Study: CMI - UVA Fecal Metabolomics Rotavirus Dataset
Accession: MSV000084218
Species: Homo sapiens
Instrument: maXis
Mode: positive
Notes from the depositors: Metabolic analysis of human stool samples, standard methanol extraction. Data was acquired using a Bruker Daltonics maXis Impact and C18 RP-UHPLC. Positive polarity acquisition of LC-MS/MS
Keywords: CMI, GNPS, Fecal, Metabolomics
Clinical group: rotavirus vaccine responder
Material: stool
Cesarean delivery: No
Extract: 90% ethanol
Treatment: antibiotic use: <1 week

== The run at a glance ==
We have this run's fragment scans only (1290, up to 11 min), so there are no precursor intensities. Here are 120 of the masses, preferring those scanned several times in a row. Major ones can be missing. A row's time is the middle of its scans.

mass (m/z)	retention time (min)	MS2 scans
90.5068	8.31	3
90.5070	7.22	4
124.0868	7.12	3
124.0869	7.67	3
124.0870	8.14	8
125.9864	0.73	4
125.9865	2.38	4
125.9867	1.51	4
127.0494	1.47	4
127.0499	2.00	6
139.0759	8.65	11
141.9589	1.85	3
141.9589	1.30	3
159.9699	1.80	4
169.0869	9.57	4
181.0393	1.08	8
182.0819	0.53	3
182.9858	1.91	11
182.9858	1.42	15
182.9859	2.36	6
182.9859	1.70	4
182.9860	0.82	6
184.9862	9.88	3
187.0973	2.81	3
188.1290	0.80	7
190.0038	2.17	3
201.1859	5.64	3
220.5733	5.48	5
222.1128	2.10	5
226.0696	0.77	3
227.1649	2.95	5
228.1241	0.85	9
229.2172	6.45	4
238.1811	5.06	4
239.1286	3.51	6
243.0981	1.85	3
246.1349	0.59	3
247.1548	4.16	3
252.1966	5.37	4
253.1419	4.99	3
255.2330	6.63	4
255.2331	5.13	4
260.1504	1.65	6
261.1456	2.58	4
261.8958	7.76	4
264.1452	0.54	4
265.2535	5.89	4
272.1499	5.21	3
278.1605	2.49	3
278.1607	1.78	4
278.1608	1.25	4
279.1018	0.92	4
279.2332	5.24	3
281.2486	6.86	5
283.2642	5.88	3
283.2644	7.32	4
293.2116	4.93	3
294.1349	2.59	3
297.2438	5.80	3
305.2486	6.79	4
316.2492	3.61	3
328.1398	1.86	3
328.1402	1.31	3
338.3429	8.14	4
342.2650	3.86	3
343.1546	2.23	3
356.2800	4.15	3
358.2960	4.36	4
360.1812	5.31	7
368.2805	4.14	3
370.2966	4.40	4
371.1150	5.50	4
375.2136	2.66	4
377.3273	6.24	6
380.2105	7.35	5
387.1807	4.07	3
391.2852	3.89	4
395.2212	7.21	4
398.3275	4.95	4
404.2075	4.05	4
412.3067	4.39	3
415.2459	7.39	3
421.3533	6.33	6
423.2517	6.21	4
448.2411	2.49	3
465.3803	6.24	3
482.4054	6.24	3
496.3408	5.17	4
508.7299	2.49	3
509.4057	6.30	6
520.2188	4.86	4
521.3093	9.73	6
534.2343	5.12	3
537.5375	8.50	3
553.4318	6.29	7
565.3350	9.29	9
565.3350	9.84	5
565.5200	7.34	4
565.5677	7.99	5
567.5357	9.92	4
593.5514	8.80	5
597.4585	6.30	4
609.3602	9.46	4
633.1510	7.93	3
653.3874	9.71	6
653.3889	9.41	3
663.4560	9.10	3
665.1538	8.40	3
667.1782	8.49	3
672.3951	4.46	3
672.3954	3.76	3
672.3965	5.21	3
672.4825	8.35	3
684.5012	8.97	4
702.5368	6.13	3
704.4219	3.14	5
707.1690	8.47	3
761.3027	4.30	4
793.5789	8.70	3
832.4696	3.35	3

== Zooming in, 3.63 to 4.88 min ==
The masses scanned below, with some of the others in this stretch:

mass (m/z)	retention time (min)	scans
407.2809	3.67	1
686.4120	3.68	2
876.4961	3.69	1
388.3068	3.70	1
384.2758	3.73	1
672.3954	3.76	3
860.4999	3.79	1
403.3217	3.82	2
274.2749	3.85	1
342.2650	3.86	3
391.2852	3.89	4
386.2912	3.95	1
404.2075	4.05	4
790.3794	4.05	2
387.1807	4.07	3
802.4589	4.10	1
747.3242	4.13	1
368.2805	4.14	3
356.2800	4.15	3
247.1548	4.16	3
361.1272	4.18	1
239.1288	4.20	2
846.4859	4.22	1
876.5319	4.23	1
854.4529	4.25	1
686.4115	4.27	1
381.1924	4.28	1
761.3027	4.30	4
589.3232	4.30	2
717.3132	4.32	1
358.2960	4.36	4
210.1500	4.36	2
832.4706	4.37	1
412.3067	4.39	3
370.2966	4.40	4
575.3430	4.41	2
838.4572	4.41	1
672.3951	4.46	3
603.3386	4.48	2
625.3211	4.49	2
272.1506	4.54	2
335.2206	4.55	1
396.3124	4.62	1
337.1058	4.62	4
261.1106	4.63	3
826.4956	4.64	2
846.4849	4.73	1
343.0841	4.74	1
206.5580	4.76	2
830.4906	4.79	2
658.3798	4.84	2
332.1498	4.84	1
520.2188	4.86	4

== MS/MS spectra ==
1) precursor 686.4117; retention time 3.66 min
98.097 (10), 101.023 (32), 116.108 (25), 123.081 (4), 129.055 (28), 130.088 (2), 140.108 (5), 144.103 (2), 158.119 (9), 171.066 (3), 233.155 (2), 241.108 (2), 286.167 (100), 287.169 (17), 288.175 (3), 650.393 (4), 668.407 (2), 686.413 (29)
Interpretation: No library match. Candidate ion formulas, none certain: C35H60NO12+, score 0.19. Fragments with one fitting formula: 158.119 C8H16NO2+, 129.055 C6H9O3+, 116.108 C6H14NO+, 101.023 C4H5O3+, 98.097 C6H12N+.

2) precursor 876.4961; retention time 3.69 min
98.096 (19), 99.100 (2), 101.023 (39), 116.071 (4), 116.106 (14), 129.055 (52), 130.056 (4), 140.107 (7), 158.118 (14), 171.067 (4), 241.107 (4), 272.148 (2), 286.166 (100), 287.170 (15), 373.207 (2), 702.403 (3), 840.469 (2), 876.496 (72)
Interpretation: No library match. No formula scored well. Fragments with one fitting formula: 158.118 C8H16NO2+, 140.107 C8H14NO+, 129.055 C6H9O3+, 98.096 C6H12N+.

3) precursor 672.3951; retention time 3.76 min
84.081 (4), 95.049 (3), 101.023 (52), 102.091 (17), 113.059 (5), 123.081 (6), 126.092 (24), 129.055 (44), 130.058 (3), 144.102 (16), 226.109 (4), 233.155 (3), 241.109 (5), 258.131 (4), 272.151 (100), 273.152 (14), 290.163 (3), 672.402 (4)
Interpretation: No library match. No formula scored well. Fragments with one fitting formula: 144.102 C7H14NO2+, 126.092 C7H12NO+, 123.081 C8H11O+, 101.023 C4H5O3+.

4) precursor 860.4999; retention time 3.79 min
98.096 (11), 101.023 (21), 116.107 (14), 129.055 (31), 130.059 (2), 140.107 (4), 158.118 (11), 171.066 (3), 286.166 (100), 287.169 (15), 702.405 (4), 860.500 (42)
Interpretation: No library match. No formula scored well. Fragments with one fitting formula: 158.118 C8H16NO2+, 129.055 C6H9O3+, 116.107 C6H14NO+, 101.023 C4H5O3+, 98.096 C6H12N+.

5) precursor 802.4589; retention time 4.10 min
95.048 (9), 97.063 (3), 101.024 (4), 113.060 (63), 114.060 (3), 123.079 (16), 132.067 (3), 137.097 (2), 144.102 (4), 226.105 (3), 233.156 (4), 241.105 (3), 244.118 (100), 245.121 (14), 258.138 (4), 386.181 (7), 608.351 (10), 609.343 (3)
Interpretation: Likely formula C40H67NO15 ([M+H]+, ion C40H68NO15+). Likely class: Organooxygen compounds.
Assigned peaks:
- m/z 608.351 C25H54NO15+
- m/z 386.181 C18H28NO8+
- m/z 244.118 C11H18NO5+
- m/z 113.060 C6H9O2+
- m/z 101.024 C4H5O3+

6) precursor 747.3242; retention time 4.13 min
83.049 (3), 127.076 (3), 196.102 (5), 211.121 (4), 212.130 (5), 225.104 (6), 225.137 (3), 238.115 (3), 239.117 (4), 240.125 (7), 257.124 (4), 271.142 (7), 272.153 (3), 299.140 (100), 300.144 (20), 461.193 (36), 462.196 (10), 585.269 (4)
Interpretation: Likely formula C39H46N4O11 ([M+H]+, ion C39H47N4O11+). Likely class: Tetrapyrroles and derivatives.
Assigned peaks:
- m/z 461.193 C23H29N2O8+
- m/z 299.140 C17H19N2O3+
Ranked candidates for C39H46N4O11 [M+H]+:
- 0.22 C=CC1=C(C)C(=Cc2[nH]c(Cc3[nH]c(C=C4NC(=O)C(C)=C4C=C)c(C)c3CCC(=O)OCC3OC(O)C(O)C(O)C3O)c(CCC(=O)O)c2C)NC1=O
- 0.18 C=CC1=C(C)C(=Cc2[nH]c(Cc3[nH]c(C=C4NC(=O)C(C)=C4C=C)c(C)c3CCC(=O)O)c(CCC(=O)OC3OC(CO)C(O)C(O)C3O)c2C)NC1=O
- 0.06 C=CC1=C(C)C(=Cc2[nH]c(Cc3[nH]c(C=C4NC(=O)C(C)=C4C=C)c(C)c3CCC(=O)OC3OC(CO)C(O)C(O)C3O)c(CCC(=O)O)c2C)NC1=O (in silico)
- 0.54 none of these

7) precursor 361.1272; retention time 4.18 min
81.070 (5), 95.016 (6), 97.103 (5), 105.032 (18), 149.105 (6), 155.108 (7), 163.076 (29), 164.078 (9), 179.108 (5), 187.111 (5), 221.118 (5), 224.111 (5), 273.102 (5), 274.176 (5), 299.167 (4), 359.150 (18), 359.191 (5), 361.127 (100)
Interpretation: Tentative composition C17H22NaO7+.

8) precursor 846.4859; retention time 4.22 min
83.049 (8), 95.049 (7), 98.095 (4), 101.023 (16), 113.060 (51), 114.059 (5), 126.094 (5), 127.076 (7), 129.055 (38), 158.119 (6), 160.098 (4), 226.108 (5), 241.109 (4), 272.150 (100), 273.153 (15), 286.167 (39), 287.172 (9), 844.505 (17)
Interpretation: Tentative composition C42H72NO16+.
Assigned peaks:
- m/z 272.150 C13H22NO5+
- m/z 226.108 C11H16NO4+
- m/z 160.098 C7H14NO3+
- m/z 129.055 C6H9O3+
- m/z 127.076 C7H11O2+
- m/z 113.060 C6H9O2+
- m/z 101.023 C4H5O3+
- m/z 95.049 C6H7O+
- m/z 83.049 C5H7O+

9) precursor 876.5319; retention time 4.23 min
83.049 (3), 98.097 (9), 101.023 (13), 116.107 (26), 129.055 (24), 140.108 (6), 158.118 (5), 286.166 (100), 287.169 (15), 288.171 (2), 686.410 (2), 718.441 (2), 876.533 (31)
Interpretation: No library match. No formula scored well. Fragments with one fitting formula: 158.118 C8H16NO2+, 140.108 C8H14NO+, 129.055 C6H9O3+, 116.107 C6H14NO+, 101.023 C4H5O3+, 98.097 C6H12N+.

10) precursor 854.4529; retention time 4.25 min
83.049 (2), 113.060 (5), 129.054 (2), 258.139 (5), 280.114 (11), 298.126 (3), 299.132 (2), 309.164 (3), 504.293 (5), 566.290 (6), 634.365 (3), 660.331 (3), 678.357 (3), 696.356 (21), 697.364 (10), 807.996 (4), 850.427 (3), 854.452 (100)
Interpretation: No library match. No formula scored well. Fragments with one fitting formula: 113.060 C6H9O2+.

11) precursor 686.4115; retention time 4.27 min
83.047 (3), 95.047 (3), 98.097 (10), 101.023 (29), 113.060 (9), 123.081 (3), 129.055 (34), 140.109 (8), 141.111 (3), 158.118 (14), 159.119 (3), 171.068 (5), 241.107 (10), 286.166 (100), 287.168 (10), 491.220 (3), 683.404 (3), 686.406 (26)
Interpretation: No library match. Candidate ion formulas, none certain: C33H61NNaO12+, score 0.10. Fragments with one fitting formula: 158.118 C8H16NO2+, 113.060 C6H9O2+, 101.023 C4H5O3+, 98.097 C6H12N+.

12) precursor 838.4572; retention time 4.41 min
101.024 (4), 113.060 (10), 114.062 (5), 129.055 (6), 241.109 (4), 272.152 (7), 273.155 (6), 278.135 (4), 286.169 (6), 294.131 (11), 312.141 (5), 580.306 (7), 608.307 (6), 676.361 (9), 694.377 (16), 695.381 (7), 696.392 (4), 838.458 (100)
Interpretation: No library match. No formula scored well. Fragments with one fitting formula: 129.055 C6H9O3+, 101.024 C4H5O3+.

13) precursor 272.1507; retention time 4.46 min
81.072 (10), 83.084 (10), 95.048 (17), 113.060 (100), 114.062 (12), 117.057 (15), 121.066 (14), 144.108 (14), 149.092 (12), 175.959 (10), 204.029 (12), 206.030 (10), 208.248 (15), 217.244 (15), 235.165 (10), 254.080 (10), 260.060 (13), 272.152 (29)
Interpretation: Tentative composition C13H22NO5+.

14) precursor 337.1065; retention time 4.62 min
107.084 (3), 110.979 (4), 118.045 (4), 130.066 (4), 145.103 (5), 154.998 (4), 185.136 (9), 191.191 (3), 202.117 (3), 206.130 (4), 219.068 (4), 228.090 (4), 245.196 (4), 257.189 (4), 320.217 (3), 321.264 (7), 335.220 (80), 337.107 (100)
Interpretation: Tentative composition C18H18NaO5+. This ion alone may not settle the call.

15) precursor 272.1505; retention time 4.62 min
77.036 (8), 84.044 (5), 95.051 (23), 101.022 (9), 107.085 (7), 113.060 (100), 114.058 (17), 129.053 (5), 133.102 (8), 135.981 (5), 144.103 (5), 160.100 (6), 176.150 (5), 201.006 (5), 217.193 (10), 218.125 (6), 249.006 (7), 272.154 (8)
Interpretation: Tentative composition C13H22NO5+.
Assigned peaks:
- m/z 144.103 C7H14NO2+
- m/z 133.102 C10H13+
- m/z 113.060 C6H9O2+
- m/z 107.085 C8H11+

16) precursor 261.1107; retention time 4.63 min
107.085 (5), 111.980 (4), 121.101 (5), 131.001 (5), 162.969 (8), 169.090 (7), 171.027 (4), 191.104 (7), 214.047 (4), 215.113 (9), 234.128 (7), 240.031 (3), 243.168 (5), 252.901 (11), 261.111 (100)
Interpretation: Tentative composition C13H18NaO4+. This scan alone may not settle the call.

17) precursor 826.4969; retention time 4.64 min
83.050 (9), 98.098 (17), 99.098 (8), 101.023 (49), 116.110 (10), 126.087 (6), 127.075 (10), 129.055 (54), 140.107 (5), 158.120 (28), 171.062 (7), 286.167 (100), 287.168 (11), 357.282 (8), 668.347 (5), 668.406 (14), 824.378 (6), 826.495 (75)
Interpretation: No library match. No formula scored well. Fragments with one fitting formula: 140.107 C8H14NO+, 129.055 C6H9O3+, 101.023 C4H5O3+.

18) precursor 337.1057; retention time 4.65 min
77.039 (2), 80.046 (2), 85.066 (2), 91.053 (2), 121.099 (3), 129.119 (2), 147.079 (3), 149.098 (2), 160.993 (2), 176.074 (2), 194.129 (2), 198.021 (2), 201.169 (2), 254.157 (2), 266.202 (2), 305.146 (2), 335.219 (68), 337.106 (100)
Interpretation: Tentative composition C18H18NaO5+.

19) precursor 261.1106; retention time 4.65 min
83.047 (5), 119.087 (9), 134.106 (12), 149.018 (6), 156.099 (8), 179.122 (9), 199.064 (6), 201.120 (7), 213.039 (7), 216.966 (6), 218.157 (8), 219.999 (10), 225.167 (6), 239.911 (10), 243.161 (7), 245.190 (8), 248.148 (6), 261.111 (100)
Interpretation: Tentative composition C13H18NaO4+. This scan alone may not settle the call.

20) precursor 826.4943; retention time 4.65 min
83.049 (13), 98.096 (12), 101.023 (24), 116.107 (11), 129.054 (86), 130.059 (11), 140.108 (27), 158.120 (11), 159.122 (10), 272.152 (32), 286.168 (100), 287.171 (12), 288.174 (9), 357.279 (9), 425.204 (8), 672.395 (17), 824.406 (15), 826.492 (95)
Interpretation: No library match. No formula scored well. Fragments with one fitting formula: 116.107 C6H14NO+, 101.023 C4H5O3+, 83.049 C5H7O+.

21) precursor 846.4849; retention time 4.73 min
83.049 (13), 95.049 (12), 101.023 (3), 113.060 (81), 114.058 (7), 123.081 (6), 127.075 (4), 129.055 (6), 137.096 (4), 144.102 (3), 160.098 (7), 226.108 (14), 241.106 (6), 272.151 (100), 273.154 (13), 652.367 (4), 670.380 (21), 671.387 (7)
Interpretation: Tentative composition C42H72NO16+.
Assigned peaks:
- m/z 671.387 C31H59O15+
- m/z 670.380 C34H56NO12+
- m/z 272.151 C13H22NO5+
- m/z 226.108 C11H16NO4+
- m/z 160.098 C7H14NO3+
- m/z 129.055 C6H9O3+
- m/z 123.081 C8H11O+
- m/z 113.060 C6H9O2+
- m/z 95.049 C6H7O+
- m/z 83.049 C5H7O+

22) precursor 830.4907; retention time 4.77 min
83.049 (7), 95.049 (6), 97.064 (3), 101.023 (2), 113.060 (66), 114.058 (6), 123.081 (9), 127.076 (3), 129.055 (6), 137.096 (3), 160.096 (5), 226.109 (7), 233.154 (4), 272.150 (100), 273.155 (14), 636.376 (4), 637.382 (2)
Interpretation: Likely formula C42H71NO15 ([M+H]+, ion C42H72NO15+).
Assigned peaks:
- m/z 636.376 C34H54NO10+
- m/z 272.150 C13H22NO5+
- m/z 226.109 C11H16NO4+
- m/z 160.096 C7H14NO3+
- m/z 129.055 C6H9O3+
- m/z 123.081 C8H11O+
- m/z 113.060 C6H9O2+
- m/z 95.049 C6H7O+
- m/z 83.049 C5H7O+

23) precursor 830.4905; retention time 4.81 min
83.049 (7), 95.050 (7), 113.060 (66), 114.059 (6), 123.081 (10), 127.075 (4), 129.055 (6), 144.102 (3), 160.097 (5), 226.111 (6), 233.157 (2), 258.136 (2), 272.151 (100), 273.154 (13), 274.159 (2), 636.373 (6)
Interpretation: Likely formula C42H71NO15 ([M+H]+, ion C42H72NO15+).
Assigned peaks:
- m/z 272.151 C13H22NO5+
- m/z 160.097 C7H14NO3+
- m/z 129.055 C6H9O3+
- m/z 123.081 C8H11O+
- m/z 113.060 C6H9O2+
- m/z 95.050 C6H7O+
- m/z 83.049 C5H7O+

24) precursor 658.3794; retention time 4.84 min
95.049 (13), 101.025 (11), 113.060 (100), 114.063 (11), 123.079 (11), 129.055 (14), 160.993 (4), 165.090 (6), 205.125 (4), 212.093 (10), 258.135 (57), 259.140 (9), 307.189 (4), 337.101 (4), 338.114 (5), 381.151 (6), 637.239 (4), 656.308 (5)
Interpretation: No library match. No formula scored well. Fragments with one fitting formula: 129.055 C6H9O3+, 113.060 C6H9O2+, 95.049 C6H7O+.

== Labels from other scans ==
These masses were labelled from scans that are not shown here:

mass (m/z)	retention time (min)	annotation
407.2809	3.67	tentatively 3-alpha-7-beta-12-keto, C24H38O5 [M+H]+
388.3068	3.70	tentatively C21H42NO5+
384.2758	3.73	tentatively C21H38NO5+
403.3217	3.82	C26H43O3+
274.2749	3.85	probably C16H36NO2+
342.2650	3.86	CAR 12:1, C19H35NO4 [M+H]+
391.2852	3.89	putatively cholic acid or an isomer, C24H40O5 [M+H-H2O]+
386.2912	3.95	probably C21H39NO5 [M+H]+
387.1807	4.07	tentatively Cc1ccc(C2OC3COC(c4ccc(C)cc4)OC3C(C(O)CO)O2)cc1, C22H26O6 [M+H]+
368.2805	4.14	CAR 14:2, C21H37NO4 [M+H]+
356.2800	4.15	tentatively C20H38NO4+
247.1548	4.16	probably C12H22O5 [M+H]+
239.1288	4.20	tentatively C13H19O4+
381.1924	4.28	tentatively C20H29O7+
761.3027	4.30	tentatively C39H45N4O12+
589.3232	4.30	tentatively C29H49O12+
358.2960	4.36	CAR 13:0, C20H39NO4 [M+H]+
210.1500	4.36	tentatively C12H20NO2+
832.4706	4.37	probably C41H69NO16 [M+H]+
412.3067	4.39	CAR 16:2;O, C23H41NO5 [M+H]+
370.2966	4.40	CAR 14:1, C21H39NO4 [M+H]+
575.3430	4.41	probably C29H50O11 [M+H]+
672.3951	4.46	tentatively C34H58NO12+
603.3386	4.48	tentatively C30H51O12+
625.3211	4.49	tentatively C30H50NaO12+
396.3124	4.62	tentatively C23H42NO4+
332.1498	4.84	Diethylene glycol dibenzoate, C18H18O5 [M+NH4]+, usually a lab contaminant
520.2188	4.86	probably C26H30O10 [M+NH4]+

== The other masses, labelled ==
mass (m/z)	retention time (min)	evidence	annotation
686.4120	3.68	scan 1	not assigned
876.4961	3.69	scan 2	not assigned
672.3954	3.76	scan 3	not assigned
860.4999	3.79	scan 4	not assigned
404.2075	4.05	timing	probably [M+NH4]+ of the molecule that gives 387.1807 (C22H26O6)
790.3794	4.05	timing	probably [2M+NH4]+ of the molecule that gives 387.1807 (C22H26O6)
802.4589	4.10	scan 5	probably C40H67NO15 [M+H]+
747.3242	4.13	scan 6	probably C39H46N4O11 [M+H]+
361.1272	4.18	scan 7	tentatively C17H22NaO7+
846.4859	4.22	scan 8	tentatively C42H72NO16+
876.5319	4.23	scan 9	not assigned
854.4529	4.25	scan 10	not assigned
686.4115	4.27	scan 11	not assigned
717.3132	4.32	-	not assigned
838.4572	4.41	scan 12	not assigned
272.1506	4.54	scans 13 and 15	tentatively C13H22NO5+
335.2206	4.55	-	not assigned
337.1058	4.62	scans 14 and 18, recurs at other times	tentatively C18H18NaO5+ (perhaps background, or a peak's tail)
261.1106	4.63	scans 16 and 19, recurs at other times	tentatively C13H18NaO4+ (perhaps background, or a peak's tail)
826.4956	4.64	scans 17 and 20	not assigned
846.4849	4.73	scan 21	tentatively C42H72NO16+
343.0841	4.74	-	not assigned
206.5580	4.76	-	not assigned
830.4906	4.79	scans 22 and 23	probably C42H71NO15 [M+H]+
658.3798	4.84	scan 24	not assigned

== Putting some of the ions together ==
- At 4.07 min, 3 masses probably come from one molecule, tentatively Cc1ccc(C2OC3COC(c4ccc(C)cc4)OC3C(C(O)CO)O2)cc1 (C22H26O6): 387.1807 [M+H]+, 404.2075 [M+NH4]+ and 790.3794 [2M+NH4]+.